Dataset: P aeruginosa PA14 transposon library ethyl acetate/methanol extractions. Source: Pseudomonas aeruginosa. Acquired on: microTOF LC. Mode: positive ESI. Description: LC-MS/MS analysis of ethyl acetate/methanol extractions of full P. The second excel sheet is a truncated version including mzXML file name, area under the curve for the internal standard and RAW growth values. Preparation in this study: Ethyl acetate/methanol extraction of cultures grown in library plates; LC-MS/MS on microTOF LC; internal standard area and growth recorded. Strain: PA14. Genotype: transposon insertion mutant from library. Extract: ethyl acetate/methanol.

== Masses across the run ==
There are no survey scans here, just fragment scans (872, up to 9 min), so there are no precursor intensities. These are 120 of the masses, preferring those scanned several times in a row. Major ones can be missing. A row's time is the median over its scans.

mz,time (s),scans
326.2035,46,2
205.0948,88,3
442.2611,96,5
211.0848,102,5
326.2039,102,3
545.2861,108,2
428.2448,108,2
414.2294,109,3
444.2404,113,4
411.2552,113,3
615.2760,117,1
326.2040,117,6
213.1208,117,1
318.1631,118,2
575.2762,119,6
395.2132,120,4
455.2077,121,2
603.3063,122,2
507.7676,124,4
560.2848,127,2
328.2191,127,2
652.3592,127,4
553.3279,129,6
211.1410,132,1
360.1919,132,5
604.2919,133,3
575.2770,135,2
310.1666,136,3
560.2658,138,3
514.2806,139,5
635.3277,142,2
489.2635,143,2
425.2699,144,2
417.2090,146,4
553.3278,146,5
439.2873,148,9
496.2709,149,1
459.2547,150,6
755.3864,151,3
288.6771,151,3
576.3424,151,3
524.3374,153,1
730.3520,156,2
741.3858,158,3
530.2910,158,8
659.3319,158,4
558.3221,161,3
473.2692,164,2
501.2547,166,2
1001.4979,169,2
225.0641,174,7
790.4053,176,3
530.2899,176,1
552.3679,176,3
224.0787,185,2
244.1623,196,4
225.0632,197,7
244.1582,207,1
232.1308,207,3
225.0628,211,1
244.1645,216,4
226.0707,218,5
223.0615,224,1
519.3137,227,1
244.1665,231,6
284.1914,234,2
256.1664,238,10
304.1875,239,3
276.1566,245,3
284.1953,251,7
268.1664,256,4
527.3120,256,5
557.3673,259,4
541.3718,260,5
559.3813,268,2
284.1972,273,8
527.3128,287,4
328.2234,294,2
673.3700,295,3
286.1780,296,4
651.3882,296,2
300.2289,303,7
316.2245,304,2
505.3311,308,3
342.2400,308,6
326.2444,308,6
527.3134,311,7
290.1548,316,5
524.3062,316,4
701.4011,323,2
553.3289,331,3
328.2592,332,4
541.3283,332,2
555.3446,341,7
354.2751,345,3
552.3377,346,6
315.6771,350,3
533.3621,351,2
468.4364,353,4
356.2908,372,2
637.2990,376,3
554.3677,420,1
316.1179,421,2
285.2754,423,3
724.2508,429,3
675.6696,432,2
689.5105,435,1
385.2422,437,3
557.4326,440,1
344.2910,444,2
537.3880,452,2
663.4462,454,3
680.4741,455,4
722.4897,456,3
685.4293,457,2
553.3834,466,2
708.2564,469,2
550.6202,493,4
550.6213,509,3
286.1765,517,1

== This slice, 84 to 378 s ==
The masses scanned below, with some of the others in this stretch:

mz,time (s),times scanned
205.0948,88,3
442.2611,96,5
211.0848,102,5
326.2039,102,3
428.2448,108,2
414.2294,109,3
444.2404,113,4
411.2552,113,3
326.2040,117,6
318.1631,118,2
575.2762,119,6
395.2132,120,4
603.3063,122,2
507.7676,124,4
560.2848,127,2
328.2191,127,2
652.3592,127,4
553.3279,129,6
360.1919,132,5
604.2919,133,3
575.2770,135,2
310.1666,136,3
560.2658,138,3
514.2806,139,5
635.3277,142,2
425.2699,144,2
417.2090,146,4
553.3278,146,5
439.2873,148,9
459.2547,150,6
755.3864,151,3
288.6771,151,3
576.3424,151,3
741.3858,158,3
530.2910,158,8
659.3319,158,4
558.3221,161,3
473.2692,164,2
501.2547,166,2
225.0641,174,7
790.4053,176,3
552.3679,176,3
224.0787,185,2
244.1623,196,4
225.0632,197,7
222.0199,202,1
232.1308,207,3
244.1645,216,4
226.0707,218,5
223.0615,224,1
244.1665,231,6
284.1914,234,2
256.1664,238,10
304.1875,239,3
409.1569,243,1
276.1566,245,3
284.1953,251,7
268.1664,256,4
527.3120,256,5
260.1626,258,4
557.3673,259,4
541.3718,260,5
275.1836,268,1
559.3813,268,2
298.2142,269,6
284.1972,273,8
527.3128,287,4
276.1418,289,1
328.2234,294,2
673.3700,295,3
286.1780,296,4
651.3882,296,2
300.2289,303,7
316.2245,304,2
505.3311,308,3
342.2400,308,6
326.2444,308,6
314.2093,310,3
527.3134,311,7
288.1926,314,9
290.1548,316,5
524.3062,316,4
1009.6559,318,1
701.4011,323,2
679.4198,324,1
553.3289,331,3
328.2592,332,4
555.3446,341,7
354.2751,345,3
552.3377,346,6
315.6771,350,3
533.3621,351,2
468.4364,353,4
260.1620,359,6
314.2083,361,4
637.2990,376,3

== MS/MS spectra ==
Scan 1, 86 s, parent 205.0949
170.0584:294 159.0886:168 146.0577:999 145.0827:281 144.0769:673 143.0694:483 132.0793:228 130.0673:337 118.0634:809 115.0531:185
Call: [M+H]+ of C11H12N2O2; best candidate, uncertain: Tryptophan, NC(Cc1c[nH]c2ccccc12)C(=O)O. Some main peaks are unassigned, so the spectrum may be mixed.

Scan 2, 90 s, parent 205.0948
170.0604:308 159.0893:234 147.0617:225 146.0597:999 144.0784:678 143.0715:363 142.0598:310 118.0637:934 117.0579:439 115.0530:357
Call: [M+H]+ of C11H12N2O2, probably Tryptophan, NC(Cc1c[nH]c2ccccc12)C(=O)O. Confidence 0.71.
Peaks:
115.0530 = C9H7+ (loss of C2H6N2O2)
118.0637 = C8H8N+ from *c1c[nH]c2ccccc12
146.0597 = C9H8NO+ (loss of C2H5NO)
170.0604 = C11H8NO+ (loss of H2O + NH3)
Ranked candidates for C11H12N2O2 [M+H]+:
Tryptophan, NC(Cc1c[nH]c2ccccc12)C(=O)O (0.71)
something else (0.29)

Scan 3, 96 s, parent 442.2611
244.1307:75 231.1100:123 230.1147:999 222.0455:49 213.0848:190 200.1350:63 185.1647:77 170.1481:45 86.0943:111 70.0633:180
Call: Ion C20H36N5O6+, likely [M+H]+ of C20H35N5O6; structure open. Confidence 0.77.
Peaks:
70.0633 = C4H8N+
185.1647 = C10H21N2O+
230.1147 = C9H16N3O4+
244.1307 = C10H18N3O4+ (loss of C10H18N2O2)
Ranked candidates for C20H35N5O6 [M+H]+:
CCC(C)C(N)C(=O)NC(C(=O)N1CCCC1C(=O)NC(CC(N)=O)C(=O)O)C(C)C (in silico) (0.10)
CC(C)CC(N)C(=O)NC(C(=O)N1CCCC1C(=O)NC(CC(N)=O)C(=O)O)C(C)C (in silico) (0.05)
something else (0.85)

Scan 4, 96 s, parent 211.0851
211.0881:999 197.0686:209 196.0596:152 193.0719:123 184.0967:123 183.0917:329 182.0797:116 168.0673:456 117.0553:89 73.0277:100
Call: [M+H]+ of C13H10N2O, probably Pyocyanin, C[n+]1c2ccccc2nc2c([O-])cccc21. Confidence 0.85.
Peaks:
183.0917 = C12H11N2+ (loss of CO)
197.0686 = C12H9N2O+ (loss of CH2)
211.0881 = precursor
Ranked candidates for C13H10N2O [M+H]+:
Pyocyanin, C[n+]1c2ccccc2nc2c([O-])cccc21 (0.85)
something else (0.15)

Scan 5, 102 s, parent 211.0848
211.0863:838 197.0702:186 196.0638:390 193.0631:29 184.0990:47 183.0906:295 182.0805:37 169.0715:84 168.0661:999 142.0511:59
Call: [M+H]+ of C13H10N2O, probably Pyocyanin, C[n+]1c2ccccc2nc2c([O-])cccc21.

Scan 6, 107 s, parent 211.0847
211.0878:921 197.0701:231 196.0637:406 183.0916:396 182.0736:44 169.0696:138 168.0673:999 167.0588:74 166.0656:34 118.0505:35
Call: [M+H]+ of C13H10N2O, probably Pyocyanin, C[n+]1c2ccccc2nc2c([O-])cccc21. Confidence 0.88.
Peaks:
167.0588 = C11H7N2+ (loss of C2H4O)
183.0916 = C12H11N2+ (loss of CO)
197.0701 = C12H9N2O+ (loss of CH2)
211.0878 = precursor
Ranked candidates for C13H10N2O [M+H]+:
Pyocyanin, C[n+]1c2ccccc2nc2c([O-])cccc21 (0.88)
something else (0.12)

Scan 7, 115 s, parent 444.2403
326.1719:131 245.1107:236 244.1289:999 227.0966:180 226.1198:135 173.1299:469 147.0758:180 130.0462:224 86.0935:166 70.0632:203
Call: Tentative composition C25H34NO6+. This spectrum alone may not be enough to confirm it.

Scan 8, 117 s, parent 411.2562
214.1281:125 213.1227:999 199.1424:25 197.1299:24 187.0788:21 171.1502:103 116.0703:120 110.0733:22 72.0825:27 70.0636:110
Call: Likely CC(C)C(N)C(=O)NC(C(=O)N1CCCC1C(=O)N1CCCC1C(=O)O)C(C)C or a close isomer (C20H34N4O5, [M+H]+). Confidence 0.74.
Peaks:
70.0636 = C4H8N+
116.0703 = C5H10NO2+
171.1502 = C9H19N2O+
213.1227 = C10H17N2O3+ (loss of C10H18N2O2)

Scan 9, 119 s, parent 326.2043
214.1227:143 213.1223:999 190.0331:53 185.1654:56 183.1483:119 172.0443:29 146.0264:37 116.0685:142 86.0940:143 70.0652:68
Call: Tentatively Ile-Pro-Pro, CCC(C)C(N)C(=O)N1CCCC1C(=O)N1CCCC1C(=O)O or a related isomer (C16H27N3O4, [M+H]+). Confidence 0.52.
Peaks:
70.0652 = C4H8N+
183.1483 = C10H19N2O+ (loss of C6H9NO3)
185.1654 = C10H21N2O+ (loss of C6H7NO3)
213.1223 = C10H17N2O3+ (loss of C6H11NO)
Ranked candidates for C16H27N3O4 [M+H]+:
Ile-Pro-Pro, CCC(C)C(N)C(=O)N1CCCC1C(=O)N1CCCC1C(=O)O (0.34)
Leu-Pro-Pro, CC(C)CC(N)C(=O)N1CCCC1C(=O)N1CCCC1C(=O)O (0.30)
something else (0.36)

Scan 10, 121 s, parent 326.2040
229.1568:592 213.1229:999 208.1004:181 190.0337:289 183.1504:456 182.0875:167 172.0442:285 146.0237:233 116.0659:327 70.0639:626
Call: Tentative composition C11H28N5O6+. May be an in-source fragment. Confidence 0.54.
Peaks:
70.0639 = C4H8N+
183.1504 = C10H19N2O+
213.1229 = C10H17N2O3+

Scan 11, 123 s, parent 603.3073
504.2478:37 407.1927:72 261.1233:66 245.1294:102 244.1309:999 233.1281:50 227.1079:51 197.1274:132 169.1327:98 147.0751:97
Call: Likely CC(C)C(N)C(=O)N1CCCC1C(=O)NC(Cc1ccc(O)cc1)C(=O)N1CCCC1C(=O)NC(CCC(N)=O)C(=O)O or a close isomer (C29H42N6O8, [M+H]+). Confidence 0.77.
Peaks:
169.1327 = C9H17N2O+
197.1274 = C10H17N2O2+
233.1281 = C13H17N2O2+
245.1294 = C14H17N2O2+
261.1233 = C14H17N2O3+

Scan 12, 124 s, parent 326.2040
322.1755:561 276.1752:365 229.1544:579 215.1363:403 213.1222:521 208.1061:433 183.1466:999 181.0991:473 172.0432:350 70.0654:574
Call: Tentative composition C11H28N5O6+. May be an in-source fragment. Confidence 0.80.
Peaks:
70.0654 = C4H8N+
181.0991 = C9H13N2O2+
213.1222 = C10H17N2O3+

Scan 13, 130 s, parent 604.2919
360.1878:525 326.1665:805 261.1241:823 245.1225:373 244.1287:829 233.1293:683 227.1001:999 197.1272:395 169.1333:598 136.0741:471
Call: Tentatively beta-casochemotide-1, CC(C)C(NC(=O)C1CCCN1C(=O)C(N)Cc1ccc(O)cc1)C(=O)NC(CCC(=O)O)C(=O)N1CCCC1C(=O)O or a related isomer (C29H41N5O9, [M+H]+). Confidence 0.70.
Peaks:
169.1333 = C9H17N2O+
197.1272 = C10H17N2O2+
233.1293 = C13H17N2O2+
244.1287 = C10H18N3O4+
245.1225 = C9H17N4O4+
261.1241 = C14H17N2O3+

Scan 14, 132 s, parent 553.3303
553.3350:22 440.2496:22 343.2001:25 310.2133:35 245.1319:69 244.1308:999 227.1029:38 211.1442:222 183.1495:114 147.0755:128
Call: Tentatively CC(C)CC(N)C(=O)N1CCCC1C(=O)NC(C(=O)N1CCCC1C(=O)NC(CCC(N)=O)C(=O)O)C(C)C or a related isomer (C26H44N6O7, [M+H]+). Confidence 0.54.
Peaks:
147.0755 = C5H11N2O3+
183.1495 = C10H19N2O+
211.1442 = C11H19N2O2+
553.3350 = precursor

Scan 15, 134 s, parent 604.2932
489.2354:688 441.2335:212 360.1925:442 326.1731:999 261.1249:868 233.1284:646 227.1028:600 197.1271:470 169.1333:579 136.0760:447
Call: Likely beta-casochemotide-1, CC(C)C(NC(=O)C1CCCN1C(=O)C(N)Cc1ccc(O)cc1)C(=O)NC(CCC(=O)O)C(=O)N1CCCC1C(=O)O or a close isomer (C29H41N5O9, [M+H]+). Confidence 0.74.
Peaks:
136.0760 = C8H10NO+
169.1333 = C9H17N2O+
227.1028 = C10H15N2O4+
233.1284 = C13H17N2O2+
489.2354 = C24H33N4O7+ (loss of C5H9NO2)

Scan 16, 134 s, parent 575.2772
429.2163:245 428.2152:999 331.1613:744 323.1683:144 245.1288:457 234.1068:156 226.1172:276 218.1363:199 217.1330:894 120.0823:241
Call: Likely NC(=O)CCC(NC(=O)C1CCCN1C(=O)C1CCCN1C(=O)C(N)Cc1ccccc1)C(=O)NC(CO)C(=O)O or a close isomer (C27H38N6O8, [M+H]+). Confidence 0.73.
Peaks:
120.0823 = C8H10N+
217.1330 = C13H17N2O+
234.1068 = C8H16N3O5+
245.1288 = C14H17N2O2+

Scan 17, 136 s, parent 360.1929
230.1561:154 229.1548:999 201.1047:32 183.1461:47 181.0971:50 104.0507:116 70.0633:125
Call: Ion C16H30N3O4S+, likely [M+H]+ of C16H29N3O4S; structure open. Confidence 0.91.
Peaks:
70.0633 = C4H8N+
104.0507 = C7H6N+
181.0971 = C9H13N2O2+ (loss of C7H17NO2S)
229.1548 = C11H21N2O3+ (loss of C5H9NOS)
Ranked candidates for C16H29N3O4S [M+H]+:
Met-Pro-Ile, CCC(C)C(NC(=O)C1CCCN1C(=O)C(N)CCSC)C(=O)O (0.26)
Met-Pro-Leu, CSCCC(N)C(=O)N1CCCC1C(=O)NC(CC(C)C)C(=O)O (0.21)
something else (0.53)

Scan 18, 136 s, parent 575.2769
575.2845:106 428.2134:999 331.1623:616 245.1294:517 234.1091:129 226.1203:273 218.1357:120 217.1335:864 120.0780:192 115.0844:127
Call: Likely NC(=O)CCC(NC(=O)C1CCCN1C(=O)C1CCCN1C(=O)C(N)Cc1ccccc1)C(=O)NC(CO)C(=O)O or a close isomer (C27H38N6O8, [M+H]+). Confidence 0.74.
Peaks:
217.1335 = C13H17N2O+
234.1091 = C8H16N3O5+
245.1294 = C14H17N2O2+
575.2845 = precursor

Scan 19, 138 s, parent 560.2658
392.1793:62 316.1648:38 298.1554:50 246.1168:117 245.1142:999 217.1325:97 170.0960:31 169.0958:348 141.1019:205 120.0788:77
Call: Likely CC(N)C(=O)N1CCCC1C(=O)NC(Cc1ccccc1)C(=O)N1CCCC1C(=O)NC(CCC(=O)O)C(=O)O or a close isomer (C27H37N5O8, [M+H]+). Confidence 0.78.
Peaks:
141.1019 = C7H13N2O+
217.1325 = C13H17N2O+
245.1142 = C10H17N2O5+
298.1554 = C17H20N3O2+

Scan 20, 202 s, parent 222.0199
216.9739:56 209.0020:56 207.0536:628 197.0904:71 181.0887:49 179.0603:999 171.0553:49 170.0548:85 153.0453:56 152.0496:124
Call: Likely metal adduct ion. This scan alone may not settle the call. Confidence 0.60.

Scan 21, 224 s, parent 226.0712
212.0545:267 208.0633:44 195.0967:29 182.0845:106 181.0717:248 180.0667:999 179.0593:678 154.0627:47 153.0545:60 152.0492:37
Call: [M+H]+ of C13H8N2O2; best candidate, uncertain: phenazine-1-carboxylic acid, O=C(O)c1cccc2nc3ccccc3nc12. What was isolated is the M+1 isotope of that ion. Confidence 0.69.

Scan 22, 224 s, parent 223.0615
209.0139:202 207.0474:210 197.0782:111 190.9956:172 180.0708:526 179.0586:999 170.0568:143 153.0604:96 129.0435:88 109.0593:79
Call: Likely calcium adduct ion: CaC10H15O3+. This scan alone may not settle the call. Confidence 0.60.

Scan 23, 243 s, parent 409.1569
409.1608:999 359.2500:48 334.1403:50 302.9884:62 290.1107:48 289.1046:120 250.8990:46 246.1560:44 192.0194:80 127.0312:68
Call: Tentative composition C21H26N2NaO3S+. This ion alone may not settle the call. Confidence 0.69.
Peaks:
334.1403 = C19H21NNaO3+ (loss of C2H5NS)

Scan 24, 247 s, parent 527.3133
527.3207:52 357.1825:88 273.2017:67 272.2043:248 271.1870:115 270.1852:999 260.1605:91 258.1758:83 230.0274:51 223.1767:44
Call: Tentatively Rha-C10-C10, CCCCCCCC(CC(=O)O)OC(=O)CC(CCCCCCC)OC1OC(C)C(O)C(O)C1O or a related isomer (C26H48O9, [M+Na]+). Confidence 0.57.

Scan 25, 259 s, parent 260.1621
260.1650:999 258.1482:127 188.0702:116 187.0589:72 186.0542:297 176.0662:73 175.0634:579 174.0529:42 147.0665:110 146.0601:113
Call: Ion C16H22NO2+, likely [M+H]+ of C16H21NO2; structure open. Confidence 0.79.
Peaks:
146.0601 = C9H8NO+ (loss of C7H14O)
174.0529 = C10H8NO2+ (loss of C6H14)
188.0702 = C11H10NO2+ (loss of C5H12)
260.1650 = precursor
Ranked candidates for C16H21NO2 [M+H]+:
2-heptyl-3-hydroxy-4(1H)-Quinolone, CCCCCCCc1nc2ccccc2c(O)c1O (0.18)
something else (0.82)

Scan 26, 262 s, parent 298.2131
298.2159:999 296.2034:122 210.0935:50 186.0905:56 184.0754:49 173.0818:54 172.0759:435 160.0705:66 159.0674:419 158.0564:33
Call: Tentatively CCCCCCCCC=CCc1cc(=O)c2ccccc2[nH]1 or a related isomer (C20H27NO, [M+H]+). Confidence 0.50. Likely class: Quinolines and derivatives.
Peaks:
172.0759 = C11H10NO+ (loss of C9H18)
184.0754 = C12H10NO+ (loss of C8H18)
186.0905 = C12H12NO+ (loss of C8H16)
298.2159 = precursor

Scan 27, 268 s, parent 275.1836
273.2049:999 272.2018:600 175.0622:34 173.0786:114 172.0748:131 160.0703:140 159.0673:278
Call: Tentative composition C17H24NO2+. What was isolated is the M+1 isotope of that ion.

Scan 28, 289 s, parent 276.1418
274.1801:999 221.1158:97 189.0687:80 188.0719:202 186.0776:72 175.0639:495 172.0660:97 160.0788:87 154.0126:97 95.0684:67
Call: Likely calcium adduct ion: CaC12H27NOCl+. Confidence 0.61.

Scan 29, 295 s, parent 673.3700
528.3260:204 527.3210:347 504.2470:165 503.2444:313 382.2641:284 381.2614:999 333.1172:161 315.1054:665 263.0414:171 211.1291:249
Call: Tentatively Rha-Rha-C10-C10, CCCCCCCC(CC(=O)O)OC(=O)CC(CCCCCCC)OC1OC(C)C(O)C(O)C1OC1OC(C)C(O)C(O)C1O or a related isomer (C32H58O13, [M+Na]+). Confidence 0.63. Likely class: Fatty Acyls.
Peaks:
211.1291 = C10H20NaO3+
263.0414 = C9H11O9+

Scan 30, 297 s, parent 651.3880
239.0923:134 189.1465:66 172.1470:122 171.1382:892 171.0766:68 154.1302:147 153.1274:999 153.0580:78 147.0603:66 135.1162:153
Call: Comes out with scan 29, and the two masses fit one molecule, C32H58O13, as [M+Na]+ there and [M+H]+ here. Tentatively Rha-Rha-C10-C10, CCCCCCCC(CC(=O)O)OC(=O)CC(CCCCCCC)OC1OC(C)C(O)C(O)C1OC1OC(C)C(O)C(O)C1O or a related isomer (C32H58O13, [M+H]+). Confidence 0.59.
Peaks:
135.1162 = C10H15+
153.1274 = C10H17O+
171.1382 = C10H19O2+
189.1465 = C10H21O3+
239.0923 = C12H15O5+

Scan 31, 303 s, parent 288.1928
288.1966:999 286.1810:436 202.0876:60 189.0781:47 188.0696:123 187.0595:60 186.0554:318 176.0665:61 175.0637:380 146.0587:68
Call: Ion formula C18H26NO2+; adduct and structure open.

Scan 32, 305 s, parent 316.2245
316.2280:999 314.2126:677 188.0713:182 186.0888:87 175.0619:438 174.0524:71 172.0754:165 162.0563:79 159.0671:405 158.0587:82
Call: Ion C20H30NO2+, likely [M+H]+ of C20H29NO2; structure open. Confidence 0.97.
Peaks:
158.0587 = C10H8NO+ (loss of C10H22O)
162.0563 = C9H8NO2+ (loss of C11H22)
172.0754 = C11H10NO+ (loss of C9H20O)
188.0713 = C11H10NO2+ (loss of C9H20)
316.2280 = precursor
Ranked candidates for C20H29NO2 [M+H]+:
1-hydroxy-2-undecylquinolin-4-one, CCCCCCCCCCCc1cc(=O)c2ccccc2n1O (0.50)
3-hydroxy-2-undecyl-1H-quinolin-4-one, CCCCCCCCCCCc1[nH]c2ccccc2c(=O)c1O (0.07)
2-decyl-1-hydroxy-3-methylquinolin-4-one, CCCCCCCCCCc1c(C)c(=O)c2ccccc2n1O (0.04)
something else (0.39)

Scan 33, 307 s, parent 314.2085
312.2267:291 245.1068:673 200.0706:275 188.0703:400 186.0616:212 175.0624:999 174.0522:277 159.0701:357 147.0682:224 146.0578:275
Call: Likely magnesium adduct ion: MgC16H33NOCl+. Confidence 0.64.

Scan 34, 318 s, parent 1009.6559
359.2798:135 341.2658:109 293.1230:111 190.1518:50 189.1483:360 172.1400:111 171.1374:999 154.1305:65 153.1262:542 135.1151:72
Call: Tentative composition C52H97O18+. Confidence 0.71.
Peaks:
135.1151 = C10H15+
153.1262 = C10H17O+
171.1374 = C10H19O2+
189.1483 = C10H21O3+
293.1230 = C12H21O8+
341.2658 = C20H37O4+
359.2798 = C20H39O5+

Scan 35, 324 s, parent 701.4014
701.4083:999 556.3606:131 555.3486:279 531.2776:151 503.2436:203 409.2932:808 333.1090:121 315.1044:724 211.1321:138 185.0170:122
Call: Tentatively CCCCCCCCCC(CC(=O)O)OC(=O)CC(CCCCCCC)OC1OC(C)C(O)C(O)C1OC1OC(C)C(O)C(O)C1O or a related isomer (C34H62O13, [M+Na]+). Confidence 0.52.
Peaks:
555.3486 = C28H52NaO9+ (loss of C6H10O4)
701.4083 = precursor
Ranked candidates for C34H62O13 [M+Na]+:
CCCCCCCCCC(CC(=O)O)OC(=O)CC(CCCCCCC)OC1OC(C)C(O)C(O)C1OC1OC(C)C(O)C(O)C1O (0.38)
something else (0.62)

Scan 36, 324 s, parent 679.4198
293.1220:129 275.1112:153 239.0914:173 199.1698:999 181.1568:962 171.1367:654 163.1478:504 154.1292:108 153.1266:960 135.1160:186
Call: Appears at about the same time as scan 35, and the two masses fit one molecule, C34H62O13, as [M+Na]+ there and [M+H]+ here. Without that clue: Tentatively CCCCCCCCCC(CC(=O)OC(CCCCCCC)CC(=O)O)OC1OC(C)C(O)C(O)C1OC1OC(C)C(O)C(O)C1O or a related isomer (C34H62O13, [M+H]+). Confidence 0.52.
Peaks:
135.1160 = C10H15+
153.1266 = C10H17O+
163.1478 = C12H19+
171.1367 = C10H19O2+
181.1568 = C12H21O+
199.1698 = C12H23O2+
239.0914 = C12H15O5+
275.1112 = C12H19O7+
293.1220 = C12H21O8+
Ranked candidates for C34H62O13 [M+H]+:
CCCCCCCCCC(CC(=O)OC(CCCCCCC)CC(=O)O)OC1OC(C)C(O)C(O)C1OC1OC(C)C(O)C(O)C1O (0.18)
CCCCCCCCCC(CC(=O)O)OC(=O)CC(CCCCCCC)OC1OC(C)C(O)C(O)C1OC1OC(C)C(O)C(O)C1O (0.14)
something else (0.68)

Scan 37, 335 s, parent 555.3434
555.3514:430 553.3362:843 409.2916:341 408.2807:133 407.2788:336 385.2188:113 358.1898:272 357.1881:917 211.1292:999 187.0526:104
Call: Tentative composition C28H50NaO9+. What was isolated is the M+2 isotope of that ion. Confidence 0.65.

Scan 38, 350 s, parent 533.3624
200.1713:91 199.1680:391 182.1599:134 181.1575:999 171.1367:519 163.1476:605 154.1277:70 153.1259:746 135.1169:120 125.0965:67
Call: Tentatively CCCCCCCCCC(CC(=O)OC(CCCCCCC)CC(=O)O)OC1OC(C)C(O)C(O)C1O or a related isomer (C28H52O9, [M+H]+). Confidence 0.52. Likely class: Fatty Acyls.
Peaks:
125.0965 = C8H13O+
135.1169 = C10H15+
153.1259 = C10H17O+
163.1476 = C12H19+
171.1367 = C10H19O2+
181.1575 = C12H21O+
199.1680 = C12H23O2+
Ranked candidates for C28H52O9 [M+H]+:
CCCCCCCCCC(CC(=O)OC(CCCCCCC)CC(=O)O)OC1OC(C)C(O)C(O)C1O (0.26)
CCCCCCCCCC(CC(=O)O)OC(=O)CC(CCCCCCC)OC1OC(C)C(O)C(O)C1O (0.18)
something else (0.56)

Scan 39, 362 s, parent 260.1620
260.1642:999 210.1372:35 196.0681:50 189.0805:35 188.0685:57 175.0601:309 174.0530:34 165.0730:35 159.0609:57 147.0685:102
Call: [M+H]+ of C16H21NO2; best candidate, uncertain: 2-heptyl-3-hydroxy-4(1H)-Quinolone, CCCCCCCc1nc2ccccc2c(O)c1O.

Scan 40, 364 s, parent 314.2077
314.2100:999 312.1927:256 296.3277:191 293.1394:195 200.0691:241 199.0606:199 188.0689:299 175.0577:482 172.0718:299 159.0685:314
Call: Tentative composition C15H28N3O4+. This spectrum alone may not be enough to confirm it.

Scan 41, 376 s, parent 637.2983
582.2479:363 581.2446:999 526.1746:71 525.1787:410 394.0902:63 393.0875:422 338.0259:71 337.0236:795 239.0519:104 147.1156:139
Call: Tentative composition C33H51O8P2+. Confidence 0.58.
Peaks:
147.1156 = C11H15+
393.0875 = C15H23O8P2+
525.1787 = C25H35O8P2+ (loss of C8H16)
581.2446 = C29H43O8P2+ (loss of C4H8)
Ranked candidates for C33H50O8P2 [M+H]+:
CC(C)(C)c1ccc(OP2(=O)OCC3(CO2)COP(=O)(Oc2ccc(C(C)(C)C)cc2C(C)(C)C)OC3)c(C(C)(C)C)c1 (0.47)
something else (0.53)

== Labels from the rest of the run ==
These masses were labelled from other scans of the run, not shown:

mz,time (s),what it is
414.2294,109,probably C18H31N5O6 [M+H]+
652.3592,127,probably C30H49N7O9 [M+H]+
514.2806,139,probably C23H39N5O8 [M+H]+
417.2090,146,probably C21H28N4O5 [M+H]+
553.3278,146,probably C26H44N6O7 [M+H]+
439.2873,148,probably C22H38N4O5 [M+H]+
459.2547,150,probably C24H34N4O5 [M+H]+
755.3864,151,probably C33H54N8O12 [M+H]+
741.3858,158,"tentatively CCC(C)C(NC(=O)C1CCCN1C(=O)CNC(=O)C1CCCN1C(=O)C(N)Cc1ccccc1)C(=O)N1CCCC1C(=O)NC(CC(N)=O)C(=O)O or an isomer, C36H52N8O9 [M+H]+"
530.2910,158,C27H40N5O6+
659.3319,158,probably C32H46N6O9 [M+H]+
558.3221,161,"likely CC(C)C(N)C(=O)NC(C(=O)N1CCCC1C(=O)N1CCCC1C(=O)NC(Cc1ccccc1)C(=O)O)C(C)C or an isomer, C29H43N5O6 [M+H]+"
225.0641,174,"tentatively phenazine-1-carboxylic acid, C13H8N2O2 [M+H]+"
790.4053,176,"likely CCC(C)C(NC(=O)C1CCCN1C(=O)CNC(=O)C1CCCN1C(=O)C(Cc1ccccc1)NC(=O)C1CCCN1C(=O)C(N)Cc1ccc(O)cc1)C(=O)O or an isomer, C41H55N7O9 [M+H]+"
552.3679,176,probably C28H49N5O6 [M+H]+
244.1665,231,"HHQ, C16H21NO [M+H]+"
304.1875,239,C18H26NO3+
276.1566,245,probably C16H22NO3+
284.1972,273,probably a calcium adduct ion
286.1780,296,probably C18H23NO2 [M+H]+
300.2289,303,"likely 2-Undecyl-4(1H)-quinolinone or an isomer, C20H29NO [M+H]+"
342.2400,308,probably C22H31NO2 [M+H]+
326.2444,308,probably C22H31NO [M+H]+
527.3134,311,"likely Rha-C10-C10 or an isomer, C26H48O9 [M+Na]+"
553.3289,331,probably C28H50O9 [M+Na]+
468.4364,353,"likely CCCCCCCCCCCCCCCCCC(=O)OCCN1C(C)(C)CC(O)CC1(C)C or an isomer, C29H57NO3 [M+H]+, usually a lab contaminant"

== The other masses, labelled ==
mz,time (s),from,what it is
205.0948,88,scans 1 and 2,"likely Tryptophan, C11H12N2O2 [M+H]+"
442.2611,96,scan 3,probably C20H35N5O6 [M+H]+
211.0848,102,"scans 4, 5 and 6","likely Pyocyanin, C13H10N2O [M+H]+"
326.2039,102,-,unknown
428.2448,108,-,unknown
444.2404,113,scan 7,tentatively C25H34NO6+
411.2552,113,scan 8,"likely CC(C)C(N)C(=O)NC(C(=O)N1CCCC1C(=O)N1CCCC1C(=O)O)C(C)C or an isomer, C20H34N4O5 [M+H]+"
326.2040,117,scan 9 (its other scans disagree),"tentatively Ile-Pro-Pro or an isomer, C16H27N3O4 [M+H]+"
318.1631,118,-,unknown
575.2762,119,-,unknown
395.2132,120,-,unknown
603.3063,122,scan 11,"likely CC(C)C(N)C(=O)N1CCCC1C(=O)NC(Cc1ccc(O)cc1)C(=O)N1CCCC1C(=O)NC(CCC(N)=O)C(=O)O or an isomer, C29H42N6O8 [M+H]+"
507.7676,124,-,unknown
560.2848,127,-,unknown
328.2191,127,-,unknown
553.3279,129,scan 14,"tentatively CC(C)CC(N)C(=O)N1CCCC1C(=O)NC(C(=O)N1CCCC1C(=O)NC(CCC(N)=O)C(=O)O)C(C)C or an isomer, C26H44N6O7 [M+H]+"
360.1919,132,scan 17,probably C16H29N3O4S [M+H]+
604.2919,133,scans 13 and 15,"likely beta-casochemotide-1 or an isomer, C29H41N5O9 [M+H]+"
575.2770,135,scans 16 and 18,"likely NC(=O)CCC(NC(=O)C1CCCN1C(=O)C1CCCN1C(=O)C(N)Cc1ccccc1)C(=O)NC(CO)C(=O)O or an isomer, C27H38N6O8 [M+H]+"
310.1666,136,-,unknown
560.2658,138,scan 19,"likely CC(N)C(=O)N1CCCC1C(=O)NC(Cc1ccccc1)C(=O)N1CCCC1C(=O)NC(CCC(=O)O)C(=O)O or an isomer, C27H37N5O8 [M+H]+"
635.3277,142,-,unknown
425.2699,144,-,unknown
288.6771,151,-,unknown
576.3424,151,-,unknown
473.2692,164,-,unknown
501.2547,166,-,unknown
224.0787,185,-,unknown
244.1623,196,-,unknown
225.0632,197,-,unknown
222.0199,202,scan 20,probably a metal adduct ion
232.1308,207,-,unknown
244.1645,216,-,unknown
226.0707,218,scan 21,perhaps an isotope peak of C13H9N2O2+
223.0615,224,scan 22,probably a calcium adduct ion
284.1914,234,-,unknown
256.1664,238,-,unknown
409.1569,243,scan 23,tentatively C21H26N2NaO3S+
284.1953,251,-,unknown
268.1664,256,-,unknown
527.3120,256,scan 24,"tentatively Rha-C10-C10 or an isomer, C26H48O9 [M+Na]+"
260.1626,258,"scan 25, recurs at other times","probably C16H21NO2 [M+H]+ (perhaps background, or a peak's tail)"
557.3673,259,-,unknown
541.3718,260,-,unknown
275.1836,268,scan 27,perhaps an isotope peak of C17H24NO2+
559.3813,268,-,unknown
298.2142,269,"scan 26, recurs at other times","tentatively CCCCCCCCC=CCc1cc(=O)c2ccccc2[nH]1 or an isomer, C20H27NO [M+H]+ (perhaps background, or a peak's tail)"
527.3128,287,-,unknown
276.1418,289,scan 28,probably a calcium adduct ion
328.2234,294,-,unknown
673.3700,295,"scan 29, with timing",probably [M+Na]+ of the molecule that gives 651.3882 (tentatively Rha-Rha-C10-C10 or an isomer)
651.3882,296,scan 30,"tentatively Rha-Rha-C10-C10 or an isomer, C32H58O13 [M+H]+"
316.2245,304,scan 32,probably C20H29NO2 [M+H]+
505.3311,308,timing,probably [M+H]+ of the molecule that gives 527.3134 (likely Rha-C10-C10 or an isomer)
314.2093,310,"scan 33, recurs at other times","probably a magnesium adduct ion (perhaps background, or a peak's tail)"
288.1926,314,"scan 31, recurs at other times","probably C18H26NO2+ (perhaps background, or a peak's tail)"
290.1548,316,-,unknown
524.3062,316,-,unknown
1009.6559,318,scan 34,tentatively C52H97O18+
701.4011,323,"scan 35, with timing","tentatively CCCCCCCCCC(CC(=O)O)OC(=O)CC(CCCCCCC)OC1OC(C)C(O)C(O)C1OC1OC(C)C(O)C(O)C1O or an isomer, C34H62O13 [M+Na]+, though it may just be [M+Na]+ of the molecule that gives 679.4198 (C34H62O13)"
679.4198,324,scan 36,"tentatively CCCCCCCCCC(CC(=O)OC(CCCCCCC)CC(=O)O)OC1OC(C)C(O)C(O)C1OC1OC(C)C(O)C(O)C1O or an isomer, C34H62O13 [M+H]+"
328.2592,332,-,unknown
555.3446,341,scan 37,perhaps an isotope peak of C28H50NaO9+
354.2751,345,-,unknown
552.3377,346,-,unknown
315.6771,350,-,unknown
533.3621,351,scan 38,"tentatively CCCCCCCCCC(CC(=O)OC(CCCCCCC)CC(=O)O)OC1OC(C)C(O)C(O)C1O or an isomer, C28H52O9 [M+H]+"
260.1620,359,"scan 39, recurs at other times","tentatively 2-heptyl-3-hydroxy-4(1H)-Quinolone, C16H21NO2 [M+H]+ (perhaps background, or a peak's tail)"
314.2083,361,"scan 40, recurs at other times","tentatively C15H28N3O4+ (perhaps background, or a peak's tail)"
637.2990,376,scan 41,tentatively C33H51O8P2+

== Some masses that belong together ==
- At 296 s, 2 masses probably come from one molecule, tentatively Rha-Rha-C10-C10 or an isomer (C32H58O13): 651.3882 [M+H]+ and 673.3700 [M+Na]+.
- At 311 s, 2 masses probably come from one molecule, likely Rha-C10-C10 or an isomer (C26H48O9): 527.3134 [M+Na]+ and 505.3311 [M+H]+.